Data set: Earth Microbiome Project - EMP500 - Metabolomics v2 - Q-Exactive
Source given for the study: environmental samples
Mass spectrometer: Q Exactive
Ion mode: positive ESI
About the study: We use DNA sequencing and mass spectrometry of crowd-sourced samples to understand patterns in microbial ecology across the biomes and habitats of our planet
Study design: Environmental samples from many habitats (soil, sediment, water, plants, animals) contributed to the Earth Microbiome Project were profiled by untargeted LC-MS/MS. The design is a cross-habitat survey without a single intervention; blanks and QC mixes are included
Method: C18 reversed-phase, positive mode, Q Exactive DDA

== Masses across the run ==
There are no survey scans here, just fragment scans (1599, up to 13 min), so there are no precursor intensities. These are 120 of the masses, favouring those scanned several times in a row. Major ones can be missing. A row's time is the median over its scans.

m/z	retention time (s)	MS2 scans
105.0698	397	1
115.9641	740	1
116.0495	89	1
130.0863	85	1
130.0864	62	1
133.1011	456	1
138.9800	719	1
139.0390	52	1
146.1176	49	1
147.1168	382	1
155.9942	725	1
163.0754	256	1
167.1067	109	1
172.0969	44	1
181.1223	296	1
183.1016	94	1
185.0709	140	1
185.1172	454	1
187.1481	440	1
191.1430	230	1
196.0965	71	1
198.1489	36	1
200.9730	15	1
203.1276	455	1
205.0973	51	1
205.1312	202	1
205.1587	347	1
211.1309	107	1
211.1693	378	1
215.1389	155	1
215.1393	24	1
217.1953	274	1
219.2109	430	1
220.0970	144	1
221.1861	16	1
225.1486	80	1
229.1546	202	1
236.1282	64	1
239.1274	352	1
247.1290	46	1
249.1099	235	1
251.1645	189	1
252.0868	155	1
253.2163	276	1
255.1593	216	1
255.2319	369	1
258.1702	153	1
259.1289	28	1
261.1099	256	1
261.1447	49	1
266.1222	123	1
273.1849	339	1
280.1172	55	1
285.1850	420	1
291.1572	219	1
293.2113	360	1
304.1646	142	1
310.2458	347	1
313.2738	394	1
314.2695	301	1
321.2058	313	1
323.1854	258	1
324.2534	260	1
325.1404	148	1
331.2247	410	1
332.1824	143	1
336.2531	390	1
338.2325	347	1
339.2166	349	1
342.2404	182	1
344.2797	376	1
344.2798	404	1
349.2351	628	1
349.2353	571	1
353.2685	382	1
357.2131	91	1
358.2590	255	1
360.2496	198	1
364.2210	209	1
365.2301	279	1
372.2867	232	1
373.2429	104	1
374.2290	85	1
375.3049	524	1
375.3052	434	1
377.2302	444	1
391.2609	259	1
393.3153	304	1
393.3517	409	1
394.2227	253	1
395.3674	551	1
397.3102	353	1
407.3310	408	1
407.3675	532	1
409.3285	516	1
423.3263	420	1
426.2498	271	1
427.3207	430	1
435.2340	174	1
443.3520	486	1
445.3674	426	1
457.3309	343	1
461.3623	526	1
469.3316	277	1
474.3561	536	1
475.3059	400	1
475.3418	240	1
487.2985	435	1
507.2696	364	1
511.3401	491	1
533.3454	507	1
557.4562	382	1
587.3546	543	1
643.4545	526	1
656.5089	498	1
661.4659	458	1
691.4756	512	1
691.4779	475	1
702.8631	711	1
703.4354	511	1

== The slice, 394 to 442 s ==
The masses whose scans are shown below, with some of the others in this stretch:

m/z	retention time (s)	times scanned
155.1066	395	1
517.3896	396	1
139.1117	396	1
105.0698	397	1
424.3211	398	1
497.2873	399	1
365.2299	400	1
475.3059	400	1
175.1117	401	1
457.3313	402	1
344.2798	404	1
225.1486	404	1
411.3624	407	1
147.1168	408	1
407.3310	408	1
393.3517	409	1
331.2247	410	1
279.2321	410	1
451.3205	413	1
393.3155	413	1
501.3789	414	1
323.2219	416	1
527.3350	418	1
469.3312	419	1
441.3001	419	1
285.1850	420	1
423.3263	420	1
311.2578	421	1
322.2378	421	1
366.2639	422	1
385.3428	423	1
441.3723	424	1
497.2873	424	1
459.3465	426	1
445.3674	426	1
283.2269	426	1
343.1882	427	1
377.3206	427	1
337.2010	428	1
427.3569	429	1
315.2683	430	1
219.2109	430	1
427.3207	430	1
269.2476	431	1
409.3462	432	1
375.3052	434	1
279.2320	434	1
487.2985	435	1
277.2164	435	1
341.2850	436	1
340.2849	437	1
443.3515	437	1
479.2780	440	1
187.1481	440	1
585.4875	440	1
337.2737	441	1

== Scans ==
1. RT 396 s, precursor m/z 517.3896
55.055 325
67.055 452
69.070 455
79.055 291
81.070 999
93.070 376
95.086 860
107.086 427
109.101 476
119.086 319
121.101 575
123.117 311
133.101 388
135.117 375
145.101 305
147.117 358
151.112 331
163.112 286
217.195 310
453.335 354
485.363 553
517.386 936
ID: Composition C32H53O5+; not identified further.
Assigned peaks: 55.055 = C4H7+ | 67.055 = C5H7+ | 69.070 = C5H9+ | 79.055 = C6H7+ | 81.070 = C6H9+ | 93.070 = C7H9+ | 95.086 = C7H11+ | 107.086 = C8H11+ | 109.101 = C8H13+ | 119.086 = C9H11+ | 123.117 = C9H15+ | 151.112 = C10H15O+ | 163.112 = C11H15O+ | 217.195 = C16H25+ | 485.363 = C31H49O4+ loss of CH4O | 517.386 = precursor

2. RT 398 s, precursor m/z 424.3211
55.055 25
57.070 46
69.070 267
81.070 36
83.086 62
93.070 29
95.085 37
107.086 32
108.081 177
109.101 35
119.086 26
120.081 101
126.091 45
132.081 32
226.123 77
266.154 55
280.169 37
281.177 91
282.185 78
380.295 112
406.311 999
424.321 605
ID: Composition C28H42NO2+; not identified further.
Assigned peaks: 57.070 = C4H9+ | 69.070 = C5H9+ | 83.086 = C6H11+ | 108.081 = C7H10N+ | 120.081 = C8H10N+ | 126.091 = C7H12NO+ | 226.123 = C15H16NO+ loss of C13H26O | 266.154 = C18H20NO+ loss of C10H22O | 282.185 = C19H24NO+ loss of C9H18O | 380.295 = C26H38NO+ loss of C2H4O | 406.311 = C28H40NO+ loss of H2O | 424.321 = precursor

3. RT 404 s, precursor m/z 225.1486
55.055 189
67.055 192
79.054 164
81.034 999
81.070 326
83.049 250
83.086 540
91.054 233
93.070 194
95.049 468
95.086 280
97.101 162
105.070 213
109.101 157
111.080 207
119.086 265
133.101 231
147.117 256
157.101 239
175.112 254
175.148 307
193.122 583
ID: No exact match. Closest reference: FA 18:3;O2 ([M+H-H2O]+ 293.2111), shifted by -68.0626 (-C5H8). That gives C13H21O3+. Treat the relationship as a lead only.
Assigned peaks: 55.055 = C4H7+ loss of C9H14O3 | 67.055 = C5H7+ loss of C8H14O3 | 79.054 = C6H7+ loss of C7H14O3 | 81.034 = C5H5O+ loss of C8H16O2 | 81.070 = C6H9+ loss of C7H12O3 | 83.049 = C5H7O+ loss of C8H14O2 | 83.086 = C6H11+ loss of C7H10O3 | 91.054 = C7H7+ loss of C6H14O3 | 93.070 = C7H9+ loss of C6H12O3 | 95.049 = C6H7O+ loss of C7H14O2 | 95.086 = C7H11+ loss of C6H10O3 | 97.101 = C7H13+ loss of C6H8O3 | 105.070 = C8H9+ loss of C5H12O3 | 109.101 = C8H13+ loss of C5H8O3 | 111.080 = C7H11O+ loss of C6H10O2 | 119.086 = C9H11+ loss of C4H10O3 | 157.101 = C12H13+

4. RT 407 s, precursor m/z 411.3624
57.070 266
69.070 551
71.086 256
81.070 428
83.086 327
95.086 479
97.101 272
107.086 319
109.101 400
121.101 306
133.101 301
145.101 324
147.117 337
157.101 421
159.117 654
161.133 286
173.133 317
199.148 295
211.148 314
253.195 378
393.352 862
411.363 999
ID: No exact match. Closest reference: 7alpha-Hydroxycholesterol, CC(C)CCCC(C)C1CCC2C3C(O)C=C4CC(O)CCC4(C)C3CCC12C ([M+H-H2O]+ 385.3465), shifted by +26.0157 (+C2H2). That gives C29H47O+. Likely change: C2H2 more (two carbons and a double bond). The link is tentative.
Assigned peaks: 57.070 = C4H9+ | 69.070 = C5H9+ | 71.086 = C5H11+ | 81.070 = C6H9+ | 83.086 = C6H11+ | 95.086 = C7H11+ | 97.101 = C7H13+ | 107.086 = C8H11+ | 109.101 = C8H13+ | 157.101 = C12H13+ | 159.117 = C12H15+ | 161.133 = C12H17+ | 173.133 = C13H17+ | 199.148 = C15H19+ | 211.148 = C16H19+ | 253.195 = C19H25+ loss of C10H22O | 393.352 = C29H45+ loss of H2O | 411.363 = precursor

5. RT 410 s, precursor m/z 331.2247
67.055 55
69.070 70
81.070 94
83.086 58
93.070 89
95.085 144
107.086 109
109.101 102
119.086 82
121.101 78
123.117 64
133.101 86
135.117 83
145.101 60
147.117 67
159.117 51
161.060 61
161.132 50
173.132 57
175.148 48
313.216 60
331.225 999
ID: Composition C19H32NaO3+; not identified further. Another ion of the same compound would help confirm this.
Assigned peaks: 67.055 = C5H7+ | 69.070 = C5H9+ | 81.070 = C6H9+ | 83.086 = C6H11+ | 93.070 = C7H9+ | 95.085 = C7H11+ | 107.086 = C8H11+ | 109.101 = C8H13+ | 119.086 = C9H11+ | 123.117 = C9H15+ | 159.117 = C12H15+ | 161.132 = C12H17+ loss of C7H15NaO3 | 173.132 = C13H17+ | 175.148 = C13H19+ loss of C6H13NaO3 | 331.225 = precursor

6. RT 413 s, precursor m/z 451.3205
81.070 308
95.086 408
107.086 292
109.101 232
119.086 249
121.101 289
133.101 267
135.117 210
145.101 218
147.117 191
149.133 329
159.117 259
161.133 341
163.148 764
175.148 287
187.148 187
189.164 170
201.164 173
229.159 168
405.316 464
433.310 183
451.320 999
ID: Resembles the [M+H]+ spectrum of Betulonic acid (C=C(C)C1CCC2(C(=O)O)CCC3(C)C(CCC4C5(C)CCC(=O)C(C)(C)C5CCC43C)C12, m/z 455.3520); the precursor differs by -H4. Ion C30H43O3+, neutral C30H42O3. The link is tentative.
Assigned peaks: 81.070 = C6H9+ | 95.086 = C7H11+ | 107.086 = C8H11+ | 109.101 = C8H13+ | 119.086 = C9H11+ | 149.133 = C11H17+ | 159.117 = C12H15+ | 161.133 = C12H17+ | 163.148 = C12H19+ | 175.148 = C13H19+ | 187.148 = C14H19+ | 189.164 = C14H21+ | 201.164 = C15H21+ | 405.316 = C29H41O+ loss of CH2O2 | 433.310 = C30H41O2+ loss of H2O | 451.320 = precursor

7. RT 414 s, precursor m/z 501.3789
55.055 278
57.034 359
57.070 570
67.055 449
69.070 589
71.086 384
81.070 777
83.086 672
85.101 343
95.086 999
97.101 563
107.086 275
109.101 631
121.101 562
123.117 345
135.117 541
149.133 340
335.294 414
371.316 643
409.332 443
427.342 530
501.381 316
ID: Formula C28H52O7 ([M+H]+), rings plus double bonds: 3. No structure assigned.
Assigned peaks: 55.055 = C4H7+ | 57.034 = C3H5O+ | 57.070 = C4H9+ | 67.055 = C5H7+ | 69.070 = C5H9+ | 71.086 = C5H11+ | 81.070 = C6H9+ | 83.086 = C6H11+ | 85.101 = C6H13+ | 95.086 = C7H11+ | 97.101 = C7H13+ | 107.086 = C8H11+ | 109.101 = C8H13+ | 123.117 = C9H15+ | 149.133 = C11H17+ | 335.294 = C22H39O2+ loss of C6H14O5 | 371.316 = C22H43O4+ loss of C6H10O3 | 409.332 = C25H45O4+ loss of C3H8O3 | 427.342 = C25H47O5+ loss of C3H6O2 | 501.381 = precursor

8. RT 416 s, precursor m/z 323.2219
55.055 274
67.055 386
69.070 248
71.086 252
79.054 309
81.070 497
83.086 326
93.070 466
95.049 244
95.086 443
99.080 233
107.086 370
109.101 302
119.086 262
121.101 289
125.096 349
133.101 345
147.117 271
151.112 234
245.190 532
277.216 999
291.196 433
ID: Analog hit: FA 18:3;O | [M+H]+ | delta +27.9949 | +CO. That gives C19H30O4 ([M+H]+). Treat the relationship as a lead only.
Assigned peaks: 55.055 = C4H7+ | 67.055 = C5H7+ | 69.070 = C5H9+ | 71.086 = C5H11+ | 79.054 = C6H7+ | 81.070 = C6H9+ | 83.086 = C6H11+ | 93.070 = C7H9+ | 95.049 = C6H7O+ | 95.086 = C7H11+ | 99.080 = C6H11O+ | 107.086 = C8H11+ | 109.101 = C8H13+ | 119.086 = C9H11+ | 125.096 = C8H13O+ loss of C11H18O3 | 151.112 = C10H15O+ loss of C9H16O3 | 277.216 = C18H29O2+ loss of CH2O2

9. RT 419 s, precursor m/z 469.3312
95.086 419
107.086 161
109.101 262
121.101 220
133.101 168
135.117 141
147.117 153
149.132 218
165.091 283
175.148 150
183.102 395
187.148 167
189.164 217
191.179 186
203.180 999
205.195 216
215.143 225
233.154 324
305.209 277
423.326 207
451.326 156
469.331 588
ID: Composition C30H45O4+; not identified further. Likely class: Prenol lipids.
Assigned peaks: 95.086 = C7H11+ | 107.086 = C8H11+ | 109.101 = C8H13+ | 149.132 = C11H17+ | 165.091 = C10H13O2+ | 175.148 = C13H19+ | 183.102 = C10H15O3+ | 187.148 = C14H19+ | 189.164 = C14H21+ | 191.179 = C14H23+ | 203.180 = C15H23+ | 205.195 = C15H25+ | 215.143 = C15H19O+ | 233.154 = C15H21O2+ | 423.326 = C29H43O2+ loss of CH2O2 | 469.331 = precursor

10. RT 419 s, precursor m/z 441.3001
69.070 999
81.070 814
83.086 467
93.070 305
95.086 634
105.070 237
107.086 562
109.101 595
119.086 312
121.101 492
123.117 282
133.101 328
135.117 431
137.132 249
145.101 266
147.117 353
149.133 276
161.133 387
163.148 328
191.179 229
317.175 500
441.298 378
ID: Composition C28H41O4+; not identified further.
Assigned peaks: 69.070 = C5H9+ | 81.070 = C6H9+ | 83.086 = C6H11+ | 93.070 = C7H9+ | 95.086 = C7H11+ | 105.070 = C8H9+ | 107.086 = C8H11+ | 109.101 = C8H13+ | 119.086 = C9H11+ | 123.117 = C9H15+ | 137.132 = C10H17+ | 149.133 = C11H17+ | 161.133 = C12H17+ | 163.148 = C12H19+ | 191.179 = C14H23+ | 317.175 = C19H25O4+ loss of C9H16 | 441.298 = precursor

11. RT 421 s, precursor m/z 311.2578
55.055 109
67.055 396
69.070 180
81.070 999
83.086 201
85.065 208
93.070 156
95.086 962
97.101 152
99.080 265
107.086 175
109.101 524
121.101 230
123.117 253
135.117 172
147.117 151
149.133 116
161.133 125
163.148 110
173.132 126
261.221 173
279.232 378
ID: Composition C19H35O3+; not identified further.
Assigned peaks: 55.055 = C4H7+ | 67.055 = C5H7+ | 69.070 = C5H9+ | 81.070 = C6H9+ | 83.086 = C6H11+ | 85.065 = C5H9O+ | 93.070 = C7H9+ | 95.086 = C7H11+ | 97.101 = C7H13+ | 99.080 = C6H11O+ | 107.086 = C8H11+ | 109.101 = C8H13+ | 123.117 = C9H15+ loss of C10H20O3 | 149.133 = C11H17+ loss of C8H18O3 | 161.133 = C12H17+ | 163.148 = C12H19+ loss of C7H16O3 | 261.221 = C18H29O+ | 279.232 = C18H31O2+ loss of CH4O

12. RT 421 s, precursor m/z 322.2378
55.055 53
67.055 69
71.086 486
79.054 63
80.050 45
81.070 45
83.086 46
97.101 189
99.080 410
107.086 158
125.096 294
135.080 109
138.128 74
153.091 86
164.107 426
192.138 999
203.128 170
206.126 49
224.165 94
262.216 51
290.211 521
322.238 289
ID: Composition C19H32NO3+; not identified further. Likely class: Organooxygen compounds.
Assigned peaks: 55.055 = C4H7+ | 67.055 = C5H7+ | 71.086 = C5H11+ | 79.054 = C6H7+ | 80.050 = C5H6N+ | 81.070 = C6H9+ | 83.086 = C6H11+ | 97.101 = C7H13+ | 99.080 = C6H11O+ | 107.086 = C8H11+ | 125.096 = C8H13O+ loss of C11H19NO2 | 135.080 = C9H11O+ loss of C10H21NO2 | 138.128 = C9H16N+ loss of C10H16O3 | 153.091 = C9H13O2+ loss of C10H19NO | 164.107 = C10H14NO+ loss of C9H18O2 | 192.138 = C12H18NO+ loss of C7H14O2 | 224.165 = C13H22NO2+ loss of C6H10O | 262.216 = C17H28NO+ loss of C2H4O2 | 290.211 = C18H28NO2+ loss of CH4O | 322.238 = precursor

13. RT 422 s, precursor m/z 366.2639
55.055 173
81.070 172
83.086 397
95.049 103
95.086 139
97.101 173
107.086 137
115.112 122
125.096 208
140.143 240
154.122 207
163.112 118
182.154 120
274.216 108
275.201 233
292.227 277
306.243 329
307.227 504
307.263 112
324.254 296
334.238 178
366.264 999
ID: Composition C21H36NO4+; not identified further.
Assigned peaks: 55.055 = C4H7+ | 81.070 = C6H9+ | 83.086 = C6H11+ | 95.049 = C6H7O+ | 95.086 = C7H11+ | 97.101 = C7H13+ | 107.086 = C8H11+ | 115.112 = C7H15O+ | 125.096 = C8H13O+ | 140.143 = C9H18N+ | 154.122 = C9H16NO+ | 163.112 = C11H15O+ | 182.154 = C11H20NO+ loss of C10H16O3 | 274.216 = C18H28NO+ loss of C3H8O3 | 275.201 = C18H27O2+ loss of C3H9NO2 | 292.227 = C18H30NO2+ loss of C3H6O2 | 306.243 = C19H32NO2+ loss of C2H4O2 | 307.227 = C19H31O3+ loss of C2H5NO | 307.263 = C20H35O2+ loss of CHNO2 | 324.254 = C19H34NO3+ loss of C2H2O | 334.238 = C20H32NO3+ loss of CH4O | 366.264 = precursor

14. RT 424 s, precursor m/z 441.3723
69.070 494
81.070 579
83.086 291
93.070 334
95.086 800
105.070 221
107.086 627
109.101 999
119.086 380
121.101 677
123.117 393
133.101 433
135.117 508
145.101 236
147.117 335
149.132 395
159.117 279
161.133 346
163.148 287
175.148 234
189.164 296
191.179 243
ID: Composition C30H49O2+; not identified further.
Ranked candidates for C30H48O2 [M+H]+: 8% allobetulone, CC1(C)CCC23CCC4(C)C(CCC5C6(C)CCC(=O)C(C)(C)C6CCC54C)C2C1OC3 | 4% Betulinaldehyde, C=C(C)C1CCC2(C=O)CCC3(C)C(CCC4C5(C)CCC(O)C(C)(C)C5CCC43C)C12 | 4% CC1(C)CCC23CCC4(C)C(CCC5C6(C)C(=O)CCC(C)(C)C6CCC54C)C2C1OC3 | 3% C=C(C=O)C1CCC2(C)CCC3(C)C(CCC4C5(C)CCC(O)C(C)(C)C5CCC43C)C12 | 81% something else
Assigned peaks: 69.070 = C5H9+ | 81.070 = C6H9+ | 83.086 = C6H11+ | 93.070 = C7H9+ | 95.086 = C7H11+ | 105.070 = C8H9+ | 107.086 = C8H11+ | 109.101 = C8H13+ | 119.086 = C9H11+ | 123.117 = C9H15+ | 149.132 = C11H17+ | 159.117 = C12H15+ | 161.133 = C12H17+ | 163.148 = C12H19+ | 175.148 = C13H19+ | 189.164 = C14H21+ | 191.179 = C14H23+

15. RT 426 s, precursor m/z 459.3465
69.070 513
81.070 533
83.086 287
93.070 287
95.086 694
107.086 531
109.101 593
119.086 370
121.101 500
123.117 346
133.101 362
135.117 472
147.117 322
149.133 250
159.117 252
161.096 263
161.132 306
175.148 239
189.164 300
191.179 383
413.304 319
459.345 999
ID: Composition C29H47O4+; not identified further.
Assigned peaks: 69.070 = C5H9+ | 81.070 = C6H9+ | 83.086 = C6H11+ | 93.070 = C7H9+ | 95.086 = C7H11+ | 107.086 = C8H11+ | 109.101 = C8H13+ | 119.086 = C9H11+ | 123.117 = C9H15+ | 149.133 = C11H17+ | 159.117 = C12H15+ | 161.096 = C11H13O+ | 161.132 = C12H17+ | 175.148 = C13H19+ | 189.164 = C14H21+ | 191.179 = C14H23+ | 459.345 = precursor

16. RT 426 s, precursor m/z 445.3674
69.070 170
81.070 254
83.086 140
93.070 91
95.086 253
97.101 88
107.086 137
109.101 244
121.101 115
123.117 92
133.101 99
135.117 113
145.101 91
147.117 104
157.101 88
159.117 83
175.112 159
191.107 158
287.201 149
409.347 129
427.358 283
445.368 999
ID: Level 3: related to the [M+H]+ ion of Ergosterol peroxide, CC(C)C(C)C=CC(C)C1CCC2C1(C)CCC1C23C=CC2(CC(O)CCC12C)OO3, with +CH4 (+16.0313 Da). Formula C29H48O3, [M+H]+. The formula is firmer than the structure.
Assigned peaks: 69.070 = C5H9+ | 81.070 = C6H9+ | 83.086 = C6H11+ | 93.070 = C7H9+ | 95.086 = C7H11+ | 97.101 = C7H13+ | 107.086 = C8H11+ | 109.101 = C8H13+ | 123.117 = C9H15+ | 157.101 = C12H13+ | 159.117 = C12H15+ | 175.112 = C12H15O+ | 191.107 = C12H15O2+ | 409.347 = C29H45O+ loss of 2 H2O | 427.358 = C29H47O2+ loss of H2O | 445.368 = precursor

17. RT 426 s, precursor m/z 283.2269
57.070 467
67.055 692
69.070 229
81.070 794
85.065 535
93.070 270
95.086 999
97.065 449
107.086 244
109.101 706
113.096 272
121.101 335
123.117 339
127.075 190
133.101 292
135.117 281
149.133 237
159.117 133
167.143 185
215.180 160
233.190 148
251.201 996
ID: Composition C17H31O3+; not identified further.
Assigned peaks: 57.070 = C4H9+ | 67.055 = C5H7+ | 69.070 = C5H9+ | 81.070 = C6H9+ | 85.065 = C5H9O+ loss of C12H22O2 | 93.070 = C7H9+ loss of C10H22O3 | 95.086 = C7H11+ loss of C10H20O3 | 97.065 = C6H9O+ loss of C11H22O2 | 107.086 = C8H11+ loss of C9H20O3 | 109.101 = C8H13+ loss of C9H18O3 | 113.096 = C7H13O+ loss of C10H18O2 | 123.117 = C9H15+ loss of C8H16O3 | 127.075 = C7H11O2+ loss of C10H20O | 149.133 = C11H17+ loss of C6H14O3 | 167.143 = C11H19O+ loss of C6H12O2 | 215.180 = C16H23+ | 233.190 = C16H25O+ | 251.201 = C16H27O2+ loss of CH4O

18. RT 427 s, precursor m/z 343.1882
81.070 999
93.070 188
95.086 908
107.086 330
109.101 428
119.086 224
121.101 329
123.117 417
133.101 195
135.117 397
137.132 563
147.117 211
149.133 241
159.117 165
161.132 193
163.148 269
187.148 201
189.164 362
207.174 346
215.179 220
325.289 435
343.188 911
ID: Composition C19H28NaO4+; not identified further. Another ion of the same compound would help confirm this.
Assigned peaks: 81.070 = C6H9+ | 93.070 = C7H9+ | 95.086 = C7H11+ | 107.086 = C8H11+ | 109.101 = C8H13+ | 119.086 = C9H11+ | 123.117 = C9H15+ | 137.132 = C10H17+ | 149.133 = C11H17+ loss of C8H11NaO4 | 159.117 = C12H15+ loss of C7H13NaO4 | 161.132 = C12H17+ loss of C7H11NaO4 | 163.148 = C12H19+ loss of C7H9NaO4 | 187.148 = C14H19+ loss of C5H9NaO4 | 189.164 = C14H21+ loss of C5H7NaO4 | 207.174 = C14H23O+ loss of C5H5NaO3 | 215.179 = C16H23+ loss of C3H5NaO4 | 343.188 = precursor

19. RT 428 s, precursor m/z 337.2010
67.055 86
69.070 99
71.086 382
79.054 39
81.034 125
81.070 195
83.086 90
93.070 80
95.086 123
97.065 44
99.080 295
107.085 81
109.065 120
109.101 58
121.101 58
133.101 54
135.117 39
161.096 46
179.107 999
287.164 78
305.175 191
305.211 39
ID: Ion formula probably C19H29O5+.
Assigned peaks: 67.055 = C5H7+ | 69.070 = C5H9+ | 71.086 = C5H11+ | 81.034 = C5H5O+ | 81.070 = C6H9+ | 83.086 = C6H11+ | 93.070 = C7H9+ | 95.086 = C7H11+ | 97.065 = C6H9O+ | 99.080 = C6H11O+ | 107.085 = C8H11+ | 109.065 = C7H9O+ | 109.101 = C8H13+ | 161.096 = C11H13O+ loss of C8H16O4 | 179.107 = C11H15O2+ loss of C8H14O3 | 287.164 = C18H23O3+ | 305.175 = C18H25O4+ loss of CH4O

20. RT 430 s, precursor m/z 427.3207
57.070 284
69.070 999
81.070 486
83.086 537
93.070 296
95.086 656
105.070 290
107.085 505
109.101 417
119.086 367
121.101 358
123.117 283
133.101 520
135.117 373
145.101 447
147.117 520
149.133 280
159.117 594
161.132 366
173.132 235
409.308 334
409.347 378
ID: Level 3: related to the [M+H-H2O]+ ion of enoxolone, CC1(C(=O)O)CCC2(C)CCC3(C)C(=CC(=O)C4C5(C)CCC(O)C(C)(C)C5CCC43C)C2C1, with -C2H2 (-26.0157 Da). Ion formula C28H43O3+. The formula is firmer than the structure.
Assigned peaks: 57.070 = C4H9+ | 69.070 = C5H9+ | 81.070 = C6H9+ | 83.086 = C6H11+ | 93.070 = C7H9+ | 95.086 = C7H11+ | 105.070 = C8H9+ | 107.085 = C8H11+ | 109.101 = C8H13+ | 119.086 = C9H11+ | 123.117 = C9H15+ | 149.133 = C11H17+ | 159.117 = C12H15+ | 161.132 = C12H17+ | 173.132 = C13H17+

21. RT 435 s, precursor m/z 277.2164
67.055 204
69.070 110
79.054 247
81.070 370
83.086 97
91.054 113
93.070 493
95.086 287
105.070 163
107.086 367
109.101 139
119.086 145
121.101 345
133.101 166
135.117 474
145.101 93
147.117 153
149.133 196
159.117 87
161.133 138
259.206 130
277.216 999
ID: C18H30O3, seen as [M+H-H2O]+: FA 18:3;O.
Assigned peaks: 67.055 = C5H7+ | 69.070 = C5H9+ | 79.054 = C6H7+ loss of C12H22O2 | 81.070 = C6H9+ loss of C12H20O2 | 83.086 = C6H11+ loss of C12H18O2 | 91.054 = C7H7+ loss of C11H22O2 | 93.070 = C7H9+ loss of C11H20O2 | 95.086 = C7H11+ loss of C11H18O2 | 105.070 = C8H9+ loss of C10H20O2 | 107.086 = C8H11+ loss of C10H18O2 | 109.101 = C8H13+ loss of C10H16O2 | 119.086 = C9H11+ loss of C9H18O2 | 149.133 = C11H17+ loss of C7H12O2 | 159.117 = C12H15+ loss of C6H14O2 | 161.133 = C12H17+ loss of C6H12O2 | 259.206 = C18H27O+ loss of H2O | 277.216 = precursor

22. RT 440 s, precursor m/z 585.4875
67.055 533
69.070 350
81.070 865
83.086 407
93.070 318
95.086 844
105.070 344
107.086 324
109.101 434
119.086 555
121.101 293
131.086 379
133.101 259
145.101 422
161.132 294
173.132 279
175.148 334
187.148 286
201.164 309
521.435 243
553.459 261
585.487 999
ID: Composition C38H65O4+; not identified further.
Assigned peaks: 67.055 = C5H7+ | 69.070 = C5H9+ | 81.070 = C6H9+ | 83.086 = C6H11+ | 93.070 = C7H9+ | 95.086 = C7H11+ | 105.070 = C8H9+ | 107.086 = C8H11+ | 109.101 = C8H13+ | 119.086 = C9H11+ | 161.132 = C12H17+ | 173.132 = C13H17+ | 175.148 = C13H19+ | 187.148 = C14H19+ | 201.164 = C15H21+ | 521.435 = C36H57O2+ | 585.487 = precursor

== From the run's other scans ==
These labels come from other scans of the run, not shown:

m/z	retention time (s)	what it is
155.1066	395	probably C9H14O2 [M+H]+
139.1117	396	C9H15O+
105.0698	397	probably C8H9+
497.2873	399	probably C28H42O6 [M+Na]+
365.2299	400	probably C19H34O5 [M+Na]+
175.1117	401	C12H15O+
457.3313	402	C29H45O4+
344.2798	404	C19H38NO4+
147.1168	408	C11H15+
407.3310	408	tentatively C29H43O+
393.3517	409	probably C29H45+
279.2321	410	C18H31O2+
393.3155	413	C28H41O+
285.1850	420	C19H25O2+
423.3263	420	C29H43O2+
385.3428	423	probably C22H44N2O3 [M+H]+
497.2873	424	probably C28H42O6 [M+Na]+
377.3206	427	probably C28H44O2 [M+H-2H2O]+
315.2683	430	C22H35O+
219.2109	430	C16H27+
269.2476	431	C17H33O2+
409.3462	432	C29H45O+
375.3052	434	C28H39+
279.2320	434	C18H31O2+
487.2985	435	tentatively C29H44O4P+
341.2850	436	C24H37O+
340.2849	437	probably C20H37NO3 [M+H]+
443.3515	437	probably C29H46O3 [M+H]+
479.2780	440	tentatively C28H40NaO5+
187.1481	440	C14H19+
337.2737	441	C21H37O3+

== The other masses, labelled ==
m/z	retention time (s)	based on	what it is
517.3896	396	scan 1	C32H53O5+
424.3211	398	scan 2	C28H42NO2+
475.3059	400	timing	probably [M+H]+ of the molecule that gives 497.2873 (C28H42O6)
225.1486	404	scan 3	C13H21O3+
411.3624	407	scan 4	C29H47O+
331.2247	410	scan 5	probably C19H32NaO3+
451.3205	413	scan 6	probably C30H42O3 [M+H]+
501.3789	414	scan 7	probably C28H52O7 [M+H]+
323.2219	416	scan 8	probably C19H30O4 [M+H]+
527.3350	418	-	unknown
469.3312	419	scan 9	C30H45O4+
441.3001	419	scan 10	C28H41O4+
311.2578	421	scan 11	C19H35O3+
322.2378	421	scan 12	C19H32NO3+
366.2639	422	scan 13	C21H36NO4+
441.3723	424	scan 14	C30H49O2+
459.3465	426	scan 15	C29H47O4+
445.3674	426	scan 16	probably C29H48O3 [M+H]+
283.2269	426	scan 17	C17H31O3+
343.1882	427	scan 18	probably C19H28NaO4+
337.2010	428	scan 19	tentatively C19H29O5+
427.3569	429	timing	probably [M+H-H2O]+ of the molecule that gives 445.3674 (C29H48O3)
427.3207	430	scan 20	C28H43O3+
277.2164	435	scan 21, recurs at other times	putatively FA 18:3;O, C18H30O3 [M+H-H2O]+ (perhaps background, or a peak's tail)
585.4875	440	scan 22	C38H65O4+

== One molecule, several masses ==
- At 399 s, 2 masses probably come from one molecule, C28H42O6: 497.2873 [M+Na]+ and 475.3059 [M+H]+.
- At 426 s, 2 masses probably come from one molecule, C29H48O3: 445.3674 [M+H]+ and 427.3569 [M+H-H2O]+.